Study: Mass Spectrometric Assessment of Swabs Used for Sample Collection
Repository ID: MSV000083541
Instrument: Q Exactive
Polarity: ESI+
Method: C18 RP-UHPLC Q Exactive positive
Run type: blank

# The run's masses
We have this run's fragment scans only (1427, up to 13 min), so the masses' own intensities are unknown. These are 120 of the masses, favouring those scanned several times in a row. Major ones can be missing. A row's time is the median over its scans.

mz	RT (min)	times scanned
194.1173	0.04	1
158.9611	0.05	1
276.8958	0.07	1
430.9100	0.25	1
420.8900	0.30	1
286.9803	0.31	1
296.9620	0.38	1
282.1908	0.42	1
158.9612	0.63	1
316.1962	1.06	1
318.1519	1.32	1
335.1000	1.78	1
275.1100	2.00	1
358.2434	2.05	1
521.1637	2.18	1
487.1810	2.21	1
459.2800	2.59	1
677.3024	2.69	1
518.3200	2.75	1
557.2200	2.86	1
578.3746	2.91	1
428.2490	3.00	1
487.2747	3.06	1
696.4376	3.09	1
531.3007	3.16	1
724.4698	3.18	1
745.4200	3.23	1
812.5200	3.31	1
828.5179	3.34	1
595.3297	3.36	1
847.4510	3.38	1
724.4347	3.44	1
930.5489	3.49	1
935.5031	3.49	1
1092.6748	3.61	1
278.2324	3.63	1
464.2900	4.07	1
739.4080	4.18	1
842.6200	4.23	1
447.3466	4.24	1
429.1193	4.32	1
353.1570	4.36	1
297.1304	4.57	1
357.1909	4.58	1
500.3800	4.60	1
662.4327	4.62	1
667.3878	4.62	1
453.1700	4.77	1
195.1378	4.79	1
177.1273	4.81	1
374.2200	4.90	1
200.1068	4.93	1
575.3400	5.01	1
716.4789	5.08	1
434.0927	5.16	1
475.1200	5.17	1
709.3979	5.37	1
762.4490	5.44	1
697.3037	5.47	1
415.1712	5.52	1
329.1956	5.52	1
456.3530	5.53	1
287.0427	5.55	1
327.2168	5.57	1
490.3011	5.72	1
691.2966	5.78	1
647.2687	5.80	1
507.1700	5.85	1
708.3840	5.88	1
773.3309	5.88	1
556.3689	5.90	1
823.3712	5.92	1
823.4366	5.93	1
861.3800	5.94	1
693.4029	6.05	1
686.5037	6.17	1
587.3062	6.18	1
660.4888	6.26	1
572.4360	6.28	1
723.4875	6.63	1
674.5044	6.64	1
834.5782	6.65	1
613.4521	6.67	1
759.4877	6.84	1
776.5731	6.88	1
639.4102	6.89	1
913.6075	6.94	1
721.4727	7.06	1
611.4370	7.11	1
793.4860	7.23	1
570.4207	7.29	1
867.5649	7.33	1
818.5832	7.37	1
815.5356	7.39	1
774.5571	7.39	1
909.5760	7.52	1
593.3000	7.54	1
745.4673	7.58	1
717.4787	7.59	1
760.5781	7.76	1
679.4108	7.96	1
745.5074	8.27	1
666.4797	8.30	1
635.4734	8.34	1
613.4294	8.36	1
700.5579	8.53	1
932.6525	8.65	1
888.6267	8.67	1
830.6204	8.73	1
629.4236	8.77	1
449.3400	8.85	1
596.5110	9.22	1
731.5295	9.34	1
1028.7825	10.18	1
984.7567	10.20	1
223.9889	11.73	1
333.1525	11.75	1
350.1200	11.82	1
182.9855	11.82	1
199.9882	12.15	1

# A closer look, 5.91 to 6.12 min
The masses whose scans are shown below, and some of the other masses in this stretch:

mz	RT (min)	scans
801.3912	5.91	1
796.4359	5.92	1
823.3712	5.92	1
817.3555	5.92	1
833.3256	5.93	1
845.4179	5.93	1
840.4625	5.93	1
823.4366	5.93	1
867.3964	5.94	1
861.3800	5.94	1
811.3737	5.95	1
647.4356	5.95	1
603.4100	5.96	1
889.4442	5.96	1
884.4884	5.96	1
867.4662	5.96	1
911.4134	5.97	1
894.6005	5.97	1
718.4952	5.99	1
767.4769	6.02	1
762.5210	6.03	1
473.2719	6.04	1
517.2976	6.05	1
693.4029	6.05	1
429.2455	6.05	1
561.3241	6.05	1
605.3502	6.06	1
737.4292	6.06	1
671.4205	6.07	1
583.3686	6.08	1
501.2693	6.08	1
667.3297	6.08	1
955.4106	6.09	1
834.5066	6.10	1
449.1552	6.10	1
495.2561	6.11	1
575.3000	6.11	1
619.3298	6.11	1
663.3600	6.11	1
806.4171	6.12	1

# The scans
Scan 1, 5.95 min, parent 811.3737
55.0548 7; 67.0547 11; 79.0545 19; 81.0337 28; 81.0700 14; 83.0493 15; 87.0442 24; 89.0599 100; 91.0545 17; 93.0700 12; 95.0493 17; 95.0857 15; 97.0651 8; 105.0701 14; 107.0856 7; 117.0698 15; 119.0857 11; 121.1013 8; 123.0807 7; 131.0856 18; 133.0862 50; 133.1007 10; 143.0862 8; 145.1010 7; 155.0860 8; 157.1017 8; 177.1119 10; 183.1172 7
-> Low-mass fragments fit 157.1017 C12H13+, 155.0860 C12H11+, 145.1010 C11H13+, 143.0862 C11H11+, 131.0856 C10H11+, 121.1013 C9H13+, 119.0857 C9H11+, 117.0698 C9H9+, 107.0856 C8H11+, 105.0701 C8H9+, 95.0857 C7H11+, 93.0700 C7H9+, 91.0545 C7H7+, 89.0599 C4H9O2+, 87.0442 C4H7O2+, 81.0700 C6H9+, 79.0545 C6H7+, 67.0547 C5H7+, 55.0548 C4H7+. Formula: undetermined. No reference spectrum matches.

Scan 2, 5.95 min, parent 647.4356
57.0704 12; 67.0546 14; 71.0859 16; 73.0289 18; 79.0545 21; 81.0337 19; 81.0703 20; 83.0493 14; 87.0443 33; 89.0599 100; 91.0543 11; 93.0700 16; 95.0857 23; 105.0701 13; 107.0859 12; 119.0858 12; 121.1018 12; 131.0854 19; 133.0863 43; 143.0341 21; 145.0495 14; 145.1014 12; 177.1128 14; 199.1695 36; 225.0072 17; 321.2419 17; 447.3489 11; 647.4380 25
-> Ion formula probably C34H63O11+.
Annotated peaks: m/z 57.0704 C4H9+; m/z 67.0546 C5H7+; m/z 71.0859 C5H11+; m/z 73.0289 C3H5O2+; m/z 79.0545 C6H7+; m/z 81.0337 C5H5O+; m/z 81.0703 C6H9+; m/z 83.0493 C5H7O+; m/z 87.0443 C4H7O2+; m/z 89.0599 C4H9O2+; m/z 91.0543 C7H7+; m/z 93.0700 C7H9+; m/z 95.0857 C7H11+; m/z 105.0701 C8H9+; m/z 107.0859 C8H11+; m/z 119.0858 C9H11+; m/z 121.1018 C9H13+; m/z 131.0854 C10H11+; m/z 143.0341 C6H7O4+; m/z 145.0495 C6H9O4+; m/z 145.1014 C11H13+; m/z 199.1695 C12H23O2+; m/z 321.2419 C20H33O3+; m/z 647.4380 C34H63O11+ (precursor)

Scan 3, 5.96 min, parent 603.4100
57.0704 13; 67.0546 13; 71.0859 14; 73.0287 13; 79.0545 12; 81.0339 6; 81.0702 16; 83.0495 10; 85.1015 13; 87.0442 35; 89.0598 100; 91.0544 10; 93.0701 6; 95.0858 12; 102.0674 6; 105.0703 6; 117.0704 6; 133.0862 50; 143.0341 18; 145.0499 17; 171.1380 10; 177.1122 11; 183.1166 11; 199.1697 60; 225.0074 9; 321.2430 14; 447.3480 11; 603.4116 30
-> Low-mass fragments fit 117.0704 C9H9+, 105.0703 C8H9+, 95.0858 C7H11+, 93.0701 C7H9+, 91.0544 C7H7+, 89.0598 C4H9O2+, 87.0442 C4H7O2+, 85.1015 C6H13+, 81.0702 C6H9+, 79.0545 C6H7+, 73.0287 C3H5O2+, 71.0859 C5H11+, 67.0546 C5H7+, 57.0704 C4H9+. Candidate ion formulas, none certain: C32H59O10+, score 0.38. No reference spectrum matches.

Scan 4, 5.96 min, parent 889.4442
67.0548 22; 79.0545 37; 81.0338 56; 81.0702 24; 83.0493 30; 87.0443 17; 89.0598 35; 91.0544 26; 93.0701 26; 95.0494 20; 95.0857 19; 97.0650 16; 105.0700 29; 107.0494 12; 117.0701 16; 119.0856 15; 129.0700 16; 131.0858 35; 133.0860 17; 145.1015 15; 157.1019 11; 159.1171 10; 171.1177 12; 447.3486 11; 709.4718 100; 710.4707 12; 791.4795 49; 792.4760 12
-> Low-mass fragments fit 171.1177 C13H15+, 159.1171 C12H15+, 157.1019 C12H13+, 145.1015 C11H13+, 131.0858 C10H11+, 129.0700 C10H9+, 119.0856 C9H11+, 117.0701 C9H9+, 105.0700 C8H9+, 95.0857 C7H11+, 93.0701 C7H9+, 91.0544 C7H7+, 89.0598 C4H9O2+, 87.0443 C4H7O2+, 81.0702 C6H9+, 79.0545 C6H7+, 67.0548 C5H7+. Formula: undetermined. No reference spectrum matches.

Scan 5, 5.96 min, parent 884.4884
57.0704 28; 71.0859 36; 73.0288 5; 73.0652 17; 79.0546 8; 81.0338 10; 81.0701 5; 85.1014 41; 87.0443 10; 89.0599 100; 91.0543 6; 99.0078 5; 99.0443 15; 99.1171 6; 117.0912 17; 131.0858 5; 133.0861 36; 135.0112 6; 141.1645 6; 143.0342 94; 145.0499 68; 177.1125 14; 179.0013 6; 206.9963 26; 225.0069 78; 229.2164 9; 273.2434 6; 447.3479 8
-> Low-mass fragments fit 141.1645 C10H21+, 131.0858 C10H11+, 99.1171 C7H15+, 91.0543 C7H7+, 89.0599 C4H9O2+, 87.0443 C4H7O2+, 85.1014 C6H13+, 81.0701 C6H9+, 79.0546 C6H7+, 73.0288 C3H5O2+, 71.0859 C5H11+, 57.0704 C4H9+. Formula: undetermined. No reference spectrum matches.

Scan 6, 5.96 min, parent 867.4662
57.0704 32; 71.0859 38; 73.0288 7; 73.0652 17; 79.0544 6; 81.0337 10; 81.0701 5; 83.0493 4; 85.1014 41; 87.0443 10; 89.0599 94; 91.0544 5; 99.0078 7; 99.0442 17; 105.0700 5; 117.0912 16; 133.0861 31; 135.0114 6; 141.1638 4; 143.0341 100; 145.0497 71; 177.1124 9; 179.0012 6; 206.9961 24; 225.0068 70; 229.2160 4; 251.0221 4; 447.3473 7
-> Low-mass fragments fit 99.0078 C4H3O3+, 89.0599 C4H9O2+, 87.0443 C4H7O2+, 85.1014 C6H13+, 79.0544 C6H7+, 73.0288 C3H5O2+, 71.0859 C5H11+, 57.0704 C4H9+. Formula: undetermined. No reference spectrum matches.

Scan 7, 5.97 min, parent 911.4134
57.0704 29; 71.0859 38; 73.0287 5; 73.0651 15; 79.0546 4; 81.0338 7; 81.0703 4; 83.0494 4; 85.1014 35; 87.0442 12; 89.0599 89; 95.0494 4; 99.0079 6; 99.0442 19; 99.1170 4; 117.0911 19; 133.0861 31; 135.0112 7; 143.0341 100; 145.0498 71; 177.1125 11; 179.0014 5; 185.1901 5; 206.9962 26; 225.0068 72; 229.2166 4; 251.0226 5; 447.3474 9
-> Low-mass fragments fit 99.0079 C4H3O3+, 89.0599 C4H9O2+, 87.0442 C4H7O2+, 85.1014 C6H13+, 73.0287 C3H5O2+, 71.0859 C5H11+, 57.0704 C4H9+. Formula: undetermined. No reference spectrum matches.

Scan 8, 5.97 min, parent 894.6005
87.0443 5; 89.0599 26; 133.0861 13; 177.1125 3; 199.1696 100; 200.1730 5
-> Tentatively CCCCCCCCCC(=O)OCCOCCOCCOCCOCCOCCOCCOCCOCCOCCOCCOCCOCCOCCOCCOCCO (C42H84O18, [M+NH4]+).
Chance of each structure for C42H84O18 [M+NH4]+: CCCCCCCCCC(=O)OCCOCCOCCOCCOCCOCCOCCOCCOCCOCCOCCOCCOCCOCCOCCOCCO (0.55); something else (0.45)
Annotated peaks: m/z 87.0443 C4H7O2+; m/z 89.0599 C4H9O2+; m/z 199.1696 C12H23O2+

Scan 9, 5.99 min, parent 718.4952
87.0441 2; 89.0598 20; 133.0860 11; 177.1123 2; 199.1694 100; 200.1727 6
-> Tentatively CCCCCCCCCC(=O)OCCOCCOCCOCCOCCOCCOCCOCCOCCOCCOCCOCCO (C34H68O14, [M+NH4]+).
Chance of each structure for C34H68O14 [M+NH4]+: CCCCCCCCCC(=O)OCCOCCOCCOCCOCCOCCOCCOCCOCCOCCOCCOCCO (0.62); something else (0.38)
Annotated peaks: m/z 89.0598 C4H9O2+; m/z 199.1694 C12H23O2+

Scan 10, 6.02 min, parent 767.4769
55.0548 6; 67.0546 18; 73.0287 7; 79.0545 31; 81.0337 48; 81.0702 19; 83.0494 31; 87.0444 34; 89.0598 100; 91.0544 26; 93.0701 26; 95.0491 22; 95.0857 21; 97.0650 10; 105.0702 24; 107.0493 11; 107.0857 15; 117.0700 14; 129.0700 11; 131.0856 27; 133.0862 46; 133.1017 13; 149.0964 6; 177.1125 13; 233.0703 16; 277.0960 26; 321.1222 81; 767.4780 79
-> Ion formula probably C36H72NaO15+. Another ion of the same compound would help confirm this.
Annotated peaks: m/z 55.0548 C4H7+; m/z 67.0546 C5H7+; m/z 73.0287 C3H5O2+; m/z 79.0545 C6H7+; m/z 81.0337 C5H5O+; m/z 81.0702 C6H9+; m/z 83.0494 C5H7O+; m/z 87.0444 C4H7O2+; m/z 89.0598 C4H9O2+; m/z 91.0544 C7H7+; m/z 93.0701 C7H9+; m/z 95.0491 C6H7O+; m/z 95.0857 C7H11+; m/z 97.0650 C6H9O+; m/z 105.0702 C8H9+; m/z 107.0493 C7H7O+; m/z 107.0857 C8H11+; m/z 117.0700 C9H9+; m/z 129.0700 C10H9+; m/z 131.0856 C10H11+; m/z 149.0964 C10H13O+; m/z 767.4780 C36H72NaO15+ (precursor)

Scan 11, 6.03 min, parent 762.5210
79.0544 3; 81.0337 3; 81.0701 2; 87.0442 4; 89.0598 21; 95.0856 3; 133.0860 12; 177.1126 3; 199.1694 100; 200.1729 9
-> [M+NH4]+ of C36H72O15, probably CCCCCCCCCC(=O)OCCOCCOCCOCCOCCOCCOCCOCCOCCOCCOCCOCCOCCO.
Chance of each structure for C36H72O15 [M+NH4]+: CCCCCCCCCC(=O)OCCOCCOCCOCCOCCOCCOCCOCCOCCOCCOCCOCCOCCO (0.71); something else (0.29)
Annotated peaks: m/z 87.0442 C4H7O2+; m/z 89.0598 C4H9O2+; m/z 199.1694 C12H23O2+

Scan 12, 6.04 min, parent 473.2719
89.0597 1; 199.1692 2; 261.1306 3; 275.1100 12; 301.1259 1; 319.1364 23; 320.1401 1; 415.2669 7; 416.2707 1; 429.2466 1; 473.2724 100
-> Tentatively CCCCCCCCCC(=O)OCCOCCOCCOCCOCCOCC(=O)O (C22H42O9, [M+Na]+).
Chance of each structure for C22H42O9 [M+Na]+: CCCCCCCCCC(=O)OCCOCCOCCOCCOCCOCC(=O)O (0.69); something else (0.31)
Annotated peaks: m/z 89.0597 C4H9O2+; m/z 199.1692 C12H23O2+; m/z 261.1306 C10H22NaO6+; m/z 275.1100 C10H20NaO7+; m/z 319.1364 C12H24NaO8+; m/z 473.2724 C22H42NaO9+ (precursor)

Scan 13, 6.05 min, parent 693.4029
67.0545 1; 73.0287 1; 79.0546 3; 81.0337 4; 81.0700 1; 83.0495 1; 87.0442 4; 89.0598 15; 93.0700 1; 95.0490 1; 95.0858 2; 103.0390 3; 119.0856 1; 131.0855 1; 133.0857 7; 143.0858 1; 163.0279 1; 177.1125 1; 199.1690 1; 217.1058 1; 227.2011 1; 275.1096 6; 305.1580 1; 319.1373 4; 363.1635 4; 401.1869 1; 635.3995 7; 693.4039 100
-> Tentatively CCCCCCCCCC(=O)OCCOCCOCCOCCOCCOCCOCCOCCOCCOCCOCC(=O)O (C32H62O14, [M+Na]+).
Chance of each structure for C32H62O14 [M+Na]+: CCCCCCCCCC(=O)OCCOCCOCCOCCOCCOCCOCCOCCOCCOCCOCC(=O)O (0.54); something else (0.46)
Annotated peaks: m/z 67.0545 C5H7+; m/z 73.0287 C3H5O2+; m/z 79.0546 C6H7+; m/z 81.0337 C5H5O+; m/z 81.0700 C6H9+; m/z 83.0495 C5H7O+; m/z 87.0442 C4H7O2+; m/z 89.0598 C4H9O2+; m/z 93.0700 C7H9+; m/z 95.0490 C6H7O+; m/z 95.0858 C7H11+; m/z 103.0390 C4H7O3+; m/z 119.0856 C9H11+; m/z 131.0855 C10H11+; m/z 143.0858 C11H11+; m/z 199.1690 C12H23O2+; m/z 217.1058 C8H18NaO5+; m/z 227.2011 C14H27O2+; m/z 275.1096 C10H20NaO7+; m/z 693.4039 C32H62NaO14+ (precursor)

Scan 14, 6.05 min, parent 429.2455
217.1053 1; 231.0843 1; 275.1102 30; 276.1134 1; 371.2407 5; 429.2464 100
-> [M+Na]+ of C20H38O8, probably CCCCCCCCCC(=O)OCCOCCOCCOCCOCC(=O)O.
Chance of each structure for C20H38O8 [M+Na]+: CCCCCCCCCC(=O)OCCOCCOCCOCCOCC(=O)O (0.71); something else (0.29)
Annotated peaks: m/z 275.1102 C10H20NaO7+; m/z 371.2407 C18H36NaO6+; m/z 429.2464 C20H38NaO8+ (precursor)

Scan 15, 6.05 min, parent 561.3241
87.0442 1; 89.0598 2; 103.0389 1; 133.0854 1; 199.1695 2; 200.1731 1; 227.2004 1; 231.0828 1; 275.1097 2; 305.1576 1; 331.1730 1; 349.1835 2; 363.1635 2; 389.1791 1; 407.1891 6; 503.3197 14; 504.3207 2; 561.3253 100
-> [M+Na]+ of C26H50O11, probably CCCCCCCCCC(=O)OCCOCCOCCOCCOCCOCCOCCOCC(=O)O.
Chance of each structure for C26H50O11 [M+Na]+: CCCCCCCCCC(=O)OCCOCCOCCOCCOCCOCCOCCOCC(=O)O (0.74); something else (0.26)
Annotated peaks: m/z 87.0442 C4H7O2+; m/z 89.0598 C4H9O2+; m/z 103.0389 C4H7O3+; m/z 199.1695 C12H23O2+; m/z 227.2004 C14H27O2+; m/z 231.0828 C8H16NaO6+; m/z 275.1097 C10H20NaO7+; m/z 305.1576 C12H26NaO7+; m/z 349.1835 C14H30NaO8+; m/z 389.1791 C16H30NaO9+; m/z 561.3253 C26H50NaO11+ (precursor)

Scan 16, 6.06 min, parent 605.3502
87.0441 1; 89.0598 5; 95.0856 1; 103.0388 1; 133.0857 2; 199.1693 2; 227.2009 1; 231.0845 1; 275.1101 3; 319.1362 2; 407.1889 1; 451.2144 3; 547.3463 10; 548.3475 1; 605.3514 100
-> [M+Na]+ of C28H54O12, probably CCCCCCCCCC(=O)OCCOCCOCCOCCOCCOCCOCCOCCOCC(=O)O.
Chance of each structure for C28H54O12 [M+Na]+: CCCCCCCCCC(=O)OCCOCCOCCOCCOCCOCCOCCOCCOCC(=O)O (0.74); something else (0.26)
Annotated peaks: m/z 87.0441 C4H7O2+; m/z 89.0598 C4H9O2+; m/z 95.0856 C7H11+; m/z 103.0388 C4H7O3+; m/z 199.1693 C12H23O2+; m/z 227.2009 C14H27O2+; m/z 231.0845 C8H16NaO6+; m/z 275.1101 C10H20NaO7+; m/z 319.1362 C12H24NaO8+; m/z 407.1889 C16H32NaO10+; m/z 451.2144 C18H36NaO11+; m/z 605.3514 C28H54NaO12+ (precursor)

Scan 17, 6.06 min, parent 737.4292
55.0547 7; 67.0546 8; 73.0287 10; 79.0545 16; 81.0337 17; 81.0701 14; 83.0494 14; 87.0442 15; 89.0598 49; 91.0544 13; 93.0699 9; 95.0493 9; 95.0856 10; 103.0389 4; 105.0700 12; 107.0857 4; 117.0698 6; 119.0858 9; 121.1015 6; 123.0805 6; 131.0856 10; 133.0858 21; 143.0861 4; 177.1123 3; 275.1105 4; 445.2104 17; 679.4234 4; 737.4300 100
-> Tentatively CCCCCCCCCC(=O)OCCOCCOCCOCCOCCOCCOCCOCCOCCOCCOCCOCC(=O)O (C34H66O15, [M+Na]+).
Chance of each structure for C34H66O15 [M+Na]+: CCCCCCCCCC(=O)OCCOCCOCCOCCOCCOCCOCCOCCOCCOCCOCCOCC(=O)O (0.57); something else (0.43)
Annotated peaks: m/z 55.0547 C4H7+; m/z 67.0546 C5H7+; m/z 73.0287 C3H5O2+; m/z 79.0545 C6H7+; m/z 81.0337 C5H5O+; m/z 81.0701 C6H9+; m/z 83.0494 C5H7O+; m/z 87.0442 C4H7O2+; m/z 89.0598 C4H9O2+; m/z 91.0544 C7H7+; m/z 93.0699 C7H9+; m/z 95.0493 C6H7O+; m/z 95.0856 C7H11+; m/z 103.0389 C4H7O3+; m/z 105.0700 C8H9+; m/z 107.0857 C8H11+; m/z 117.0698 C9H9+; m/z 119.0858 C9H11+; m/z 121.1015 C9H13+; m/z 123.0805 C8H11O+; m/z 131.0856 C10H11+; m/z 143.0861 C11H11+; m/z 275.1105 C10H20NaO7+; m/z 737.4300 C34H66NaO15+ (precursor)

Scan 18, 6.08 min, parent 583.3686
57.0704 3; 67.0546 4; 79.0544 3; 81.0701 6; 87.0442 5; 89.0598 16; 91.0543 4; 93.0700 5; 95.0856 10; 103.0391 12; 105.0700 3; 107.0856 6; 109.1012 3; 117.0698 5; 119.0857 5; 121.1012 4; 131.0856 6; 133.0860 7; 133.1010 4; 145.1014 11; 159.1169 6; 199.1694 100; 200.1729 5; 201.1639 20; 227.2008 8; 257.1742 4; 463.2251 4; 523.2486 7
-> Comes out with scan 16, and together they fit one molecule, C28H54O12, as [M+Na]+ there and [M+H]+ here. [M+H]+ of C28H54O12; a weak lead is CCCCCCCCCC(=O)OCCOCCOCCOCCOCCOCCOCCOCCOCC(=O)O or something close to it.
Chance of each structure for C28H54O12 [M+H]+: CCCCCCCCCC(=O)OCCOCCOCCOCCOCCOCCOCCOCCOCC(=O)O (0.34); something else (0.66)
Annotated peaks: m/z 67.0546 C5H7+; m/z 81.0701 C6H9+; m/z 87.0442 C4H7O2+; m/z 89.0598 C4H9O2+; m/z 93.0700 C7H9+; m/z 95.0856 C7H11+; m/z 103.0391 C4H7O3+; m/z 107.0856 C8H11+; m/z 117.0698 C9H9+; m/z 119.0857 C9H11+; m/z 131.0856 C10H11+; m/z 145.1014 C11H13+; m/z 159.1169 C12H15+; m/z 199.1694 C12H23O2+; m/z 201.1639 C15H21+; m/z 227.2008 C14H27O2+

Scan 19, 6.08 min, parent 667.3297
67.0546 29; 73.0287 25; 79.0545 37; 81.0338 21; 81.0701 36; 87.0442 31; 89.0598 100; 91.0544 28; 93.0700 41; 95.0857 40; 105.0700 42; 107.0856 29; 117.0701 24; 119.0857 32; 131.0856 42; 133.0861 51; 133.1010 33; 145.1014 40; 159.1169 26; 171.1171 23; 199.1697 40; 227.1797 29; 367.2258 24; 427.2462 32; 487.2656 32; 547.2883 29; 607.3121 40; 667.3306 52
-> Ion formula probably C32H52NaO13+. Another ion of the same compound would help confirm this.
Annotated peaks: m/z 67.0546 C5H7+; m/z 73.0287 C3H5O2+; m/z 79.0545 C6H7+; m/z 81.0338 C5H5O+; m/z 81.0701 C6H9+; m/z 87.0442 C4H7O2+; m/z 89.0598 C4H9O2+; m/z 91.0544 C7H7+; m/z 93.0700 C7H9+; m/z 95.0857 C7H11+; m/z 105.0700 C8H9+; m/z 107.0856 C8H11+; m/z 117.0701 C9H9+; m/z 119.0857 C9H11+; m/z 131.0856 C10H11+; m/z 145.1014 C11H13+; m/z 159.1169 C12H15+; m/z 171.1171 C13H15+; m/z 199.1697 C12H23O2+; m/z 227.1797 C17H23+; m/z 367.2258 C22H32NaO3+; m/z 427.2462 C24H36NaO5+; m/z 487.2656 C26H40NaO7+; m/z 667.3306 C32H52NaO13+ (precursor)

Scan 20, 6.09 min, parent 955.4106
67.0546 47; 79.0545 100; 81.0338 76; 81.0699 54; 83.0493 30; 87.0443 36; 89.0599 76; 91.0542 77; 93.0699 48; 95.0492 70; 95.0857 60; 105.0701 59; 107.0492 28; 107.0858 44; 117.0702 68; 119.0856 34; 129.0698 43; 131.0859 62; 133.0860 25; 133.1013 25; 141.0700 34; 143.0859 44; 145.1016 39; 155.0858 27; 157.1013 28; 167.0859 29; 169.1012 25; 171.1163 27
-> Low-mass fragments fit 169.1012 C13H13+, 157.1013 C12H13+, 155.0858 C12H11+, 145.1016 C11H13+, 143.0859 C11H11+, 141.0700 C11H9+, 131.0859 C10H11+, 129.0698 C10H9+, 119.0856 C9H11+, 117.0702 C9H9+, 107.0858 C8H11+, 105.0701 C8H9+, 95.0857 C7H11+, 93.0699 C7H9+, 91.0542 C7H7+, 89.0599 C4H9O2+, 87.0443 C4H7O2+, 81.0699 C6H9+, 79.0545 C6H7+, 67.0546 C5H7+. Formula: undetermined. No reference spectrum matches.

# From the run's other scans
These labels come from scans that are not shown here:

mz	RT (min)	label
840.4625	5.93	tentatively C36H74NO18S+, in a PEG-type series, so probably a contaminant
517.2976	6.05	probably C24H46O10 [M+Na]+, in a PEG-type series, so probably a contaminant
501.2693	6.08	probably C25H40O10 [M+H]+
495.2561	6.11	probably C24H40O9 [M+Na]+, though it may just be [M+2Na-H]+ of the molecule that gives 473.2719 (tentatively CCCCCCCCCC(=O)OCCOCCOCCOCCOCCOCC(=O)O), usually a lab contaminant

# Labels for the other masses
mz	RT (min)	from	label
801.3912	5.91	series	likely a PEG-type polymer or detergent, one of a series with steps of C2H4O
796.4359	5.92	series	likely a PEG-type polymer or detergent, one of a series with steps of C2H4O
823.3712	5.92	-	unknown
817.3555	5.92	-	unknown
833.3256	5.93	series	likely a PEG-type polymer or detergent, one of a series with steps of C2H4O
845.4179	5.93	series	likely a PEG-type polymer or detergent, one of a series with steps of C2H4O
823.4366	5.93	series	likely a PEG-type polymer or detergent, one of a series with steps of C2H4O
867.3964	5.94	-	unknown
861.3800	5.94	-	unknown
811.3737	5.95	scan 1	unknown
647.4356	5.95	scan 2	tentatively C34H63O11+
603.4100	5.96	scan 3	unknown
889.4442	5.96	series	likely a PEG-type polymer or detergent, one of a series with steps of C2H4O
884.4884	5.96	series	likely a PEG-type polymer or detergent, one of a series with steps of C2H4O
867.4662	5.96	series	likely a PEG-type polymer or detergent, one of a series with steps of C2H4O
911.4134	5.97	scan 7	unknown
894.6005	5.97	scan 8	tentatively CCCCCCCCCC(=O)OCCOCCOCCOCCOCCOCCOCCOCCOCCOCCOCCOCCOCCOCCOCCOCCO, C42H84O18 [M+NH4]+, usually a lab contaminant
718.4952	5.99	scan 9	tentatively CCCCCCCCCC(=O)OCCOCCOCCOCCOCCOCCOCCOCCOCCOCCOCCOCCO, C34H68O14 [M+NH4]+, usually a lab contaminant
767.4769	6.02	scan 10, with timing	probably [M+Na]+ of the molecule that gives 762.5210 (C36H72O15), usually a lab contaminant
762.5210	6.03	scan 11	likely CCCCCCCCCC(=O)OCCOCCOCCOCCOCCOCCOCCOCCOCCOCCOCCOCCOCCO, C36H72O15 [M+NH4]+, usually a lab contaminant
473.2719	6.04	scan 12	tentatively CCCCCCCCCC(=O)OCCOCCOCCOCCOCCOCC(=O)O, C22H42O9 [M+Na]+, usually a lab contaminant
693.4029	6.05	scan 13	tentatively CCCCCCCCCC(=O)OCCOCCOCCOCCOCCOCCOCCOCCOCCOCCOCC(=O)O, C32H62O14 [M+Na]+, usually a lab contaminant
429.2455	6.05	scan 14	likely CCCCCCCCCC(=O)OCCOCCOCCOCCOCC(=O)O, C20H38O8 [M+Na]+, usually a lab contaminant
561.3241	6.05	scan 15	likely CCCCCCCCCC(=O)OCCOCCOCCOCCOCCOCCOCCOCC(=O)O, C26H50O11 [M+Na]+, usually a lab contaminant
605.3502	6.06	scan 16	likely CCCCCCCCCC(=O)OCCOCCOCCOCCOCCOCCOCCOCCOCC(=O)O, C28H54O12 [M+Na]+, usually a lab contaminant
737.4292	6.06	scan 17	tentatively CCCCCCCCCC(=O)OCCOCCOCCOCCOCCOCCOCCOCCOCCOCCOCCOCC(=O)O, C34H66O15 [M+Na]+, usually a lab contaminant
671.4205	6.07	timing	probably [M+H]+ of the molecule that gives 693.4029 (C32H62O14), usually a lab contaminant
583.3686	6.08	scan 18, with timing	probably [M+H]+ of the molecule that gives 605.3502 (C28H54O12), usually a lab contaminant
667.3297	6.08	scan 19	tentatively C32H52NaO13+
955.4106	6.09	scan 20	unknown
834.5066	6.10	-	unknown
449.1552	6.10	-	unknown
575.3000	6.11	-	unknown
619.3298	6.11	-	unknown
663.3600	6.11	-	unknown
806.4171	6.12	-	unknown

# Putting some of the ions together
- At 6.03 min, 2 masses probably come from one molecule, likely CCCCCCCCCC(=O)OCCOCCOCCOCCOCCOCCOCCOCCOCCOCCOCCOCCOCCO (C36H72O15), usually a lab contaminant: 762.5210 [M+NH4]+ and 767.4769 [M+Na]+.
- At 6.05 min, 2 masses probably come from one molecule, tentatively CCCCCCCCCC(=O)OCCOCCOCCOCCOCCOCCOCCOCCOCCOCCOCC(=O)O (C32H62O14), usually a lab contaminant: 693.4029 [M+Na]+ and 671.4205 [M+H]+.
- At 6.06 min, 2 masses probably come from one molecule, likely CCCCCCCCCC(=O)OCCOCCOCCOCCOCCOCCOCCOCCOCC(=O)O (C28H54O12), usually a lab contaminant: 605.3502 [M+Na]+ and 583.3686 [M+H]+.